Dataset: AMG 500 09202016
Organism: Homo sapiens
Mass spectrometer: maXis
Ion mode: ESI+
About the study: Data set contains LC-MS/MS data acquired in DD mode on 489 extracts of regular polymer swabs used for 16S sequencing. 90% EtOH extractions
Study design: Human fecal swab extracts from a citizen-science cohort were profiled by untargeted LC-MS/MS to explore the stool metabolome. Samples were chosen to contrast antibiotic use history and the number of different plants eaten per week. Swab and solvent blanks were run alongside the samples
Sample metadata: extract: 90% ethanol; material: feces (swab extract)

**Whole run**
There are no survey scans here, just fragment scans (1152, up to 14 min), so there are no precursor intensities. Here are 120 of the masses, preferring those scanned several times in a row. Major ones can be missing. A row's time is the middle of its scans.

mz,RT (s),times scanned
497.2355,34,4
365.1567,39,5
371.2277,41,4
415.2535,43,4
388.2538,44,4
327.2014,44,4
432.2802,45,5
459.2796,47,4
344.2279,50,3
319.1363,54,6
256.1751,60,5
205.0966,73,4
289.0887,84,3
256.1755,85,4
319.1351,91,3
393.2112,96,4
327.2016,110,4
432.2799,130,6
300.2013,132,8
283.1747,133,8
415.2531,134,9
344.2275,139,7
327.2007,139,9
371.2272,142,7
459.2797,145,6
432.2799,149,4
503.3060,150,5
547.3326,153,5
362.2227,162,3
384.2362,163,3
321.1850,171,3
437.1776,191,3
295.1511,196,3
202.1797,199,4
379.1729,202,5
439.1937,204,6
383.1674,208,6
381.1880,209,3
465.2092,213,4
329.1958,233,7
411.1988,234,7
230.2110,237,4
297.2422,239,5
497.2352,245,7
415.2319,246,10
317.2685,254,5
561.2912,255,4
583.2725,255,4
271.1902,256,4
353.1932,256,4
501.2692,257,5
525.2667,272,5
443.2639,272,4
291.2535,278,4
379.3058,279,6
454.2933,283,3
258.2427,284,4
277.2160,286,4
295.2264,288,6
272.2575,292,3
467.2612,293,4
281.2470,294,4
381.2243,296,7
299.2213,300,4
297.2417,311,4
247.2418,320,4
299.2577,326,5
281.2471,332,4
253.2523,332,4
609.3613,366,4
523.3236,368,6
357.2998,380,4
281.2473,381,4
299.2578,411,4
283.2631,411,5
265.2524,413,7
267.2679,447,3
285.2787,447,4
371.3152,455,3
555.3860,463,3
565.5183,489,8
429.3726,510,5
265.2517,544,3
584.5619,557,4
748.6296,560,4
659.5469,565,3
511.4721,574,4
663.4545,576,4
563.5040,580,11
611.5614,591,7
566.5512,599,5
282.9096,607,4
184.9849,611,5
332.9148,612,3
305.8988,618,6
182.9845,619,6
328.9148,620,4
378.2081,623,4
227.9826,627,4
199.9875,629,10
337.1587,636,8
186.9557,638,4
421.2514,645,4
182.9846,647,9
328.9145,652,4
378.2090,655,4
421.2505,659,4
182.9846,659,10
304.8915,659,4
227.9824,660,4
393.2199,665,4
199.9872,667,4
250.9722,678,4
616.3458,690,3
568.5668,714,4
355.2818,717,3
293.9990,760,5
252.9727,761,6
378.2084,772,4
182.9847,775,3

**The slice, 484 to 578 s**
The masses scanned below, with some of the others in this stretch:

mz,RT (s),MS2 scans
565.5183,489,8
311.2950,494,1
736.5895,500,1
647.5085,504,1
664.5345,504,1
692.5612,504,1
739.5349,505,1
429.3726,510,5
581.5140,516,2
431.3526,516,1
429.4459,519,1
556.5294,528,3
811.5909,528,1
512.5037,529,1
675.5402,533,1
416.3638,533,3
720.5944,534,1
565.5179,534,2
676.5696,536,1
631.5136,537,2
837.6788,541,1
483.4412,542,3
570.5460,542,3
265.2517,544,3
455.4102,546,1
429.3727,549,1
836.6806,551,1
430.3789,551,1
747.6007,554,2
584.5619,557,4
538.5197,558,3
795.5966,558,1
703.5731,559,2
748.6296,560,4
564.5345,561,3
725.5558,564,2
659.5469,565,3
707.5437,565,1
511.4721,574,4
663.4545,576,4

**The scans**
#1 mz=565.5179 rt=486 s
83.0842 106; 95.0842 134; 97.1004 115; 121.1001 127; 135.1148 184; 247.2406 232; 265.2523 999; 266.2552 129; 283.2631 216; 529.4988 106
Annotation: The ion is C36H69O4+. A better scan would help confirm this.

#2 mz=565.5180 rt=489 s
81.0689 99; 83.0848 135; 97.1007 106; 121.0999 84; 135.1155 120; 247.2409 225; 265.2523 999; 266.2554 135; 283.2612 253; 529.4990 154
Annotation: The ion is C36H69O4+.

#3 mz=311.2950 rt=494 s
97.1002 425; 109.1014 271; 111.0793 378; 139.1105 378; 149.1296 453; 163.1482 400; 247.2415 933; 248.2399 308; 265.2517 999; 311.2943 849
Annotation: Tentative composition C20H39O2+. Possibly formed in the source.
Fragment ions: m/z 311.2943 C20H39O2+ (precursor) | m/z 265.2517 C18H33O+ loss of C2H6O | m/z 247.2415 C18H31+ | m/z 139.1105 C9H15O+ | m/z 111.0793 C7H11O+ | m/z 109.1014 C8H13+ | m/z 97.1002 C7H13+

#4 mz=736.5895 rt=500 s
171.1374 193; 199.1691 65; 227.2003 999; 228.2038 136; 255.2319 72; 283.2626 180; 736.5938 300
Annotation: Tentative composition C40H82NO10+. A better scan would help confirm this.

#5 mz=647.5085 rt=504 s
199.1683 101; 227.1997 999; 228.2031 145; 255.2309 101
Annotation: Tentative composition C36H71O9+. This ion alone may not settle the call.
Fragment ions: m/z 255.2309 C16H31O2+ | m/z 227.1997 C14H27O2+ | m/z 199.1683 C12H23O2+

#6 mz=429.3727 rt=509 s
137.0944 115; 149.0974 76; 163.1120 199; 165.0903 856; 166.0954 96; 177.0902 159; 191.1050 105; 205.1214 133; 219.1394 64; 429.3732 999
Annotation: Ranked ion formulas (unconfirmed): C29H49O2+ 0.78. Assuming C29H49O2+: fragments: 205.1214 C13H17O2+, 191.1050 C12H15O2+, 177.0902 C11H13O2+, 165.0903 C10H13O2+, 137.0944 C9H13O+. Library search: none.

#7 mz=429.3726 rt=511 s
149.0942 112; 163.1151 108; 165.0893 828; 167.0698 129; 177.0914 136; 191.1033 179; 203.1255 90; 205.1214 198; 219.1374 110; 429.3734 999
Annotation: Ranked ion formulas (unconfirmed): C29H49O2+ 0.72. Assuming C29H49O2+: assigned product ions: 219.1374 C14H19O2+, 205.1214 C13H17O2+, 165.0893 C10H13O2+, 149.0942 C10H13O+. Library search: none.

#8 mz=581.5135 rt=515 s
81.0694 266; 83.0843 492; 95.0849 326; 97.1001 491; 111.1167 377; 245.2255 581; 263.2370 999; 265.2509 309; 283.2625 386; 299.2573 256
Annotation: Tentative composition C36H69O5+.
Fragment ions: m/z 299.2573 C18H35O3+ | m/z 283.2625 C18H35O2+ | m/z 265.2509 C18H33O+ | m/z 245.2255 C18H29+ | m/z 111.1167 C8H15+ | m/z 97.1001 C7H13+ | m/z 95.0849 C7H11+ | m/z 83.0843 C6H11+ | m/z 81.0694 C6H9+

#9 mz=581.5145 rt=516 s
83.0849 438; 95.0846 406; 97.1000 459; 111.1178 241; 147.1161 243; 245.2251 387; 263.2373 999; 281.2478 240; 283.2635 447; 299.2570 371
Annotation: Tentative composition C36H69O5+.
Fragment ions: m/z 299.2570 C18H35O3+ | m/z 245.2251 C18H29+ | m/z 147.1161 C11H15+ | m/z 97.1000 C7H13+ | m/z 95.0846 C7H11+ | m/z 83.0849 C6H11+
Possible structures for C36H68O5 [M+H]+ (probability): 12-(12-hydroxyoctadecanoyloxy)octadec-9-enoic acid, CCCCCCC(O)CCCCCCCCCCC(=O)OC(CC=CCCCCCCCC(=O)O)CCCCCC 0.16 | [(Z,12R)-12-hydroxyoctadec-9-enoyl] 12-hydroxyoctadecanoate, CCCCCCC(O)CC=CCCCCCCCC(=O)OC(=O)CCCCCCCCCCC(O)CCCCCC 0.07 | not listed 0.77

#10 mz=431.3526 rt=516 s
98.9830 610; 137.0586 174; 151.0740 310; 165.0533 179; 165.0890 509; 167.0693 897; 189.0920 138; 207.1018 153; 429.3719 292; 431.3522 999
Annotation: Formula: undetermined. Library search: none.

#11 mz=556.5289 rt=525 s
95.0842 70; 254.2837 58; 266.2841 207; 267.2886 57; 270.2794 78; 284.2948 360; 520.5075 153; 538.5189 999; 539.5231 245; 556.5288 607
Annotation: The ion is C34H70NO4+. A better scan would help confirm this.

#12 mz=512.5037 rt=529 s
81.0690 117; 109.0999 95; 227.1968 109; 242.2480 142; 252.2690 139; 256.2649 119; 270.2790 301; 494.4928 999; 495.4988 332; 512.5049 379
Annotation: The ion is C32H66NO3+. A better scan would help confirm this.

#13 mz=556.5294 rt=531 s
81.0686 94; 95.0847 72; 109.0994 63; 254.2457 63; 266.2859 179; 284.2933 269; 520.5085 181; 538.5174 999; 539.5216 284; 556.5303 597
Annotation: Neutral losses: H2O to 538.5174. Ranked ion formulas (unconfirmed): C34H70NO4+ 0.95. The first would be C34H69NO4 as [M+H]+. Assuming C34H70NO4+: fragment formulas: 538.5174 C34H68NO3+, 284.2933 C18H38NO+, 254.2457 C16H32NO+, 95.0847 C7H11+, 81.0686 C6H9+. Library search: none.

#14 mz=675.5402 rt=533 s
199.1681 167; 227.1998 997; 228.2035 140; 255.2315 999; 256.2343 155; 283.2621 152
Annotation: Tentative composition C38H75O9+. This ion alone may not settle the call.
Fragment ions: m/z 283.2621 C18H35O2+ | m/z 227.1998 C14H27O2+ | m/z 199.1681 C12H23O2+

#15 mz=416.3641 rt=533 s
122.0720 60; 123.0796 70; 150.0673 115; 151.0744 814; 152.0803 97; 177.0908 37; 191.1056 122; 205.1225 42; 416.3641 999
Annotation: Fragments with one fitting formula: 123.0796 C8H11O+. Ranked ion formulas (unconfirmed): C24H51NO2P+ 0.09. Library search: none.

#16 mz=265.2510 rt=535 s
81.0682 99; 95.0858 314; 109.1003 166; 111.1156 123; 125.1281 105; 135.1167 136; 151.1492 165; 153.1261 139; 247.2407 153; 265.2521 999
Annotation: The ion is C18H33O+. A better scan would help confirm this.
Fragment ions: m/z 265.2521 C18H33O+ (precursor) | m/z 247.2407 C18H31+ loss of H2O | m/z 153.1261 C10H17O+ | m/z 135.1167 C10H15+ | m/z 111.1156 C8H15+ | m/z 109.1003 C8H13+ | m/z 95.0858 C7H11+

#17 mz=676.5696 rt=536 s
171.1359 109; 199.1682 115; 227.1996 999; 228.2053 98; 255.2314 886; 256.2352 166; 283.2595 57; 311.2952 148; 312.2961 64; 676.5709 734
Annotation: [M+NH4]+ of C38H74O8; a weak lead is CCCCCCCCCCCCCCCC(=O)OCCOCCOCCOCCOCCOC(=O)CCCCCCCCCCC or something close to it. A better scan would help confirm this.
Fragment ions: m/z 676.5709 C38H78NO8+ (precursor) | m/z 255.2314 C16H31O2+ | m/z 227.1996 C14H27O2+ | m/z 199.1682 C12H23O2+ | m/z 171.1359 C10H19O2+

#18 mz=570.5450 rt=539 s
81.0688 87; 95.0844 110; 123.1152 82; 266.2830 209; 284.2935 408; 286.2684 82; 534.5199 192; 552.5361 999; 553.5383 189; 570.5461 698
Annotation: Neutral losses: 2 H2O to 534.5199. Fragments with one fitting formula: 123.1152 C9H15+, 95.0844 C7H11+, 81.0688 C6H9+. Formula: undetermined. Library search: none.

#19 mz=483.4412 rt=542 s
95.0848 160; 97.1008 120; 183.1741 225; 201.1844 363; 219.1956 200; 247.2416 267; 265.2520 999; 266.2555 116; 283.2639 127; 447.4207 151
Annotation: [M+H]+ of C30H58O4; a weak lead is 12-dodecanoyloxyoctadecanoic acid, CCCCCCCCCCCC(=O)OC(CCCCCC)CCCCCCCCCCC(=O)O or something close to it. Likely class: Fatty Acyls.
Fragment ions: m/z 265.2520 C18H33O+ | m/z 247.2416 C18H31+ | m/z 201.1844 C12H25O2+ | m/z 183.1741 C12H23O+ | m/z 97.1008 C7H13+ | m/z 95.0848 C7H11+
Possible structures for C30H58O4 [M+H]+ (probability): FAHFA 30:0, CCCCCCCCCCCC(=O)OC(CCCCCCCCC)CCCCCCCC(=O)O 0.10 | 12-dodecanoyloxyoctadecanoic acid, CCCCCCCCCCCC(=O)OC(CCCCCC)CCCCCCCCCCC(=O)O 0.10 | 10-dodecanoyloxyoctadecanoic acid, CCCCCCCCCCCC(=O)OC(CCCCCCCC)CCCCCCCCC(=O)O 0.04 | not listed 0.76

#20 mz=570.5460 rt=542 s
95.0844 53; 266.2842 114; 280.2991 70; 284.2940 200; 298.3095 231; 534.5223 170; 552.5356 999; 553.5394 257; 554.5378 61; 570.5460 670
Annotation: Neutral losses: 2 H2O to 534.5223. Fragments with one fitting formula: 95.0844 C7H11+. Formula: undetermined. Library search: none.

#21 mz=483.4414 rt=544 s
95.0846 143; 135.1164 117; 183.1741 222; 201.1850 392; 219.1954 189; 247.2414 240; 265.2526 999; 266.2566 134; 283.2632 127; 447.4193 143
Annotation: The ion is C30H59O4+. A better scan would help confirm this.

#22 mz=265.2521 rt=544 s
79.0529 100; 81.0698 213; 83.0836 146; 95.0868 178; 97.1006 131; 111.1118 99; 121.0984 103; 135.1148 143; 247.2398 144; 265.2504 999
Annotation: The ion is C18H33O+. Possibly formed in the source.

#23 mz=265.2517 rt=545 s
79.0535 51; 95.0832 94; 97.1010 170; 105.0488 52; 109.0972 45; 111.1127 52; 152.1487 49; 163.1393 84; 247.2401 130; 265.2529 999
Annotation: Neutral losses: H2O to 247.2401. Fragments with one fitting formula: 97.1010 C7H13+, 79.0535 C6H7+. Formula: undetermined. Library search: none.

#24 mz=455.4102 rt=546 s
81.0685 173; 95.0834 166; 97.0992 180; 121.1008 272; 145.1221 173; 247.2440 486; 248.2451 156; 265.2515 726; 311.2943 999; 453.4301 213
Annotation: Fragments with one fitting formula: 145.1221 C8H17O2+, 121.1008 C9H13+. Formula: undetermined. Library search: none.

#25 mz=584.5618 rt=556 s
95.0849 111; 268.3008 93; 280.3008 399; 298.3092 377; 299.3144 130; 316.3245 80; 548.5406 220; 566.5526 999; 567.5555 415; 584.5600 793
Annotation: The ion is C36H74NO4+. A better scan would help confirm this.

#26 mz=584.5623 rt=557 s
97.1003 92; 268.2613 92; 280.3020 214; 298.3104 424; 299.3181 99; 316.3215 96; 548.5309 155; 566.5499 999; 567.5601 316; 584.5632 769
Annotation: Neutral losses: H2O to 566.5499. Fragments with one fitting formula: 97.1003 C7H13+. Formula: undetermined. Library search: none.

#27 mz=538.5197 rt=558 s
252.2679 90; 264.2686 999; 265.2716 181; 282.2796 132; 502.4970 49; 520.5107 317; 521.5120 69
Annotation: The ion is C34H68NO3+. A better scan would help confirm this.

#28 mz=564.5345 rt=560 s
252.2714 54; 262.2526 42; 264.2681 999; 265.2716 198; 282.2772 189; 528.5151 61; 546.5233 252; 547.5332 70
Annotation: Lipid: Cer 18:1;O2/18:1 (C36H69NO3, [M+H]+). Double-bond positions are not determined.
Fragment ions: m/z 546.5233 C36H68NO2+ loss of H2O | m/z 282.2772 C18H36NO+ | m/z 264.2681 C18H34N+

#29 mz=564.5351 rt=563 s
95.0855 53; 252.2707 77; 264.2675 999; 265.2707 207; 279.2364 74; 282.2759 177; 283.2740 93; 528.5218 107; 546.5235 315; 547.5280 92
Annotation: Lipid: Cer 18:1;O2/18:1 (C36H69NO3, [M+H]+).
Fragment ions: m/z 546.5235 C36H68NO2+ loss of H2O | m/z 282.2759 C18H36NO+ | m/z 264.2675 C18H34N+ | m/z 95.0855 C7H11+

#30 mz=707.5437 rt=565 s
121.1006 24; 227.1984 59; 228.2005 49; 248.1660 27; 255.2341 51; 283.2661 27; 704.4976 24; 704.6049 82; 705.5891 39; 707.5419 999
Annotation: Fragments with one fitting formula: 121.1006 C9H13+. Formula: undetermined. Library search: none.

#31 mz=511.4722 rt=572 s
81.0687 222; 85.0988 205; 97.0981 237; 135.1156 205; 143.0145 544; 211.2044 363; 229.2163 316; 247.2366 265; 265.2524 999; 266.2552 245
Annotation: Fragments with one fitting formula: 135.1156 C10H15+, 81.0687 C6H9+. Formula: undetermined. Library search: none.

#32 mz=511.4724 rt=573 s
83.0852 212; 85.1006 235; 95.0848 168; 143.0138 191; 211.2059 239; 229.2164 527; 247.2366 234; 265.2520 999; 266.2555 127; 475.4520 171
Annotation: Fragments with one fitting formula: 95.0848 C7H11+, 85.1006 C6H13+, 83.0852 C6H11+. Formula: undetermined. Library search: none.

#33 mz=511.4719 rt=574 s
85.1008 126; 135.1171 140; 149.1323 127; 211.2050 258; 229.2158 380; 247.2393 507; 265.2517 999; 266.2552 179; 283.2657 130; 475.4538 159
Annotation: The ion is C32H63O4+. Likely class: Fatty Acyls.
Fragment ions: m/z 265.2517 C18H33O+ | m/z 247.2393 C18H31+ | m/z 229.2158 C14H29O2+ | m/z 211.2050 C14H27O+ | m/z 149.1323 C11H17+ | m/z 85.1008 C6H13+

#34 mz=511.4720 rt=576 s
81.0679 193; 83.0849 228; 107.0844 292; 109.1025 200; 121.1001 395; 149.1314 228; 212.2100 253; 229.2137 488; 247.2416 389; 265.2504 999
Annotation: The ion is C32H63O4+. Likely class: Fatty Acyls.
Fragment ions: m/z 265.2504 C18H33O+ | m/z 229.2137 C14H29O2+ | m/z 149.1314 C11H17+ | m/z 121.1001 C9H13+ | m/z 107.0844 C8H11+ | m/z 83.0849 C6H11+

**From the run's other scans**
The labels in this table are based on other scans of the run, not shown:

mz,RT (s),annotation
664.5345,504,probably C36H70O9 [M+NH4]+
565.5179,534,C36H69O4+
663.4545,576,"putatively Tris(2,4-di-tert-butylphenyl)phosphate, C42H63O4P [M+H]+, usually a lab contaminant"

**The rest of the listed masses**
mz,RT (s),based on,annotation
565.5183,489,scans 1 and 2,probably C36H69O4+
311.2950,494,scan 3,tentatively C20H39O2+
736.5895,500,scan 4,tentatively C40H82NO10+
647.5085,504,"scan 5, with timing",probably [M+H]+ of the molecule that gives 664.5345 (C36H70O9)
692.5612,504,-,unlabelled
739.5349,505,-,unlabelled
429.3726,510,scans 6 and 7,unlabelled
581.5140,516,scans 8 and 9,tentatively C36H69O5+
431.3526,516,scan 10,unlabelled
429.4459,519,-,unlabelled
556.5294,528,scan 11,probably C34H70NO4+
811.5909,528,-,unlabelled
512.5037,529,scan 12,probably C32H66NO3+
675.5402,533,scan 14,tentatively C38H75O9+
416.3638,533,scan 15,unlabelled
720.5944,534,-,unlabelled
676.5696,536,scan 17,"tentatively CCCCCCCCCCCCCCCC(=O)OCCOCCOCCOCCOCCOC(=O)CCCCCCCCCCC or an isomer, C38H74O8 [M+NH4]+, usually a lab contaminant"
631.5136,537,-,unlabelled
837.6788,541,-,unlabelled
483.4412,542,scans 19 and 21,"tentatively 12-dodecanoyloxyoctadecanoic acid or an isomer, C30H58O4 [M+H]+"
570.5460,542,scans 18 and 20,unlabelled
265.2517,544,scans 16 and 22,probably C18H33O+
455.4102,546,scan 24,unlabelled
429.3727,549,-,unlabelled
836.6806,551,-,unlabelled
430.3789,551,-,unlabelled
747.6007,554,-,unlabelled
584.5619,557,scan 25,probably C36H74NO4+
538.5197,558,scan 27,probably C34H68NO3+
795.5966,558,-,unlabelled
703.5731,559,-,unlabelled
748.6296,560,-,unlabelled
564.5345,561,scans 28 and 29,"Cer 18:1;O2/18:1, C36H69NO3 [M+H]+"
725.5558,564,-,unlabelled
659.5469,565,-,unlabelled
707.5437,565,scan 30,unlabelled
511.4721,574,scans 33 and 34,C32H63O4+

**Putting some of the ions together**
- At 504 s, 2 masses probably come from one molecule, C36H70O9: 664.5345 [M+NH4]+ and 647.5085 [M+H]+.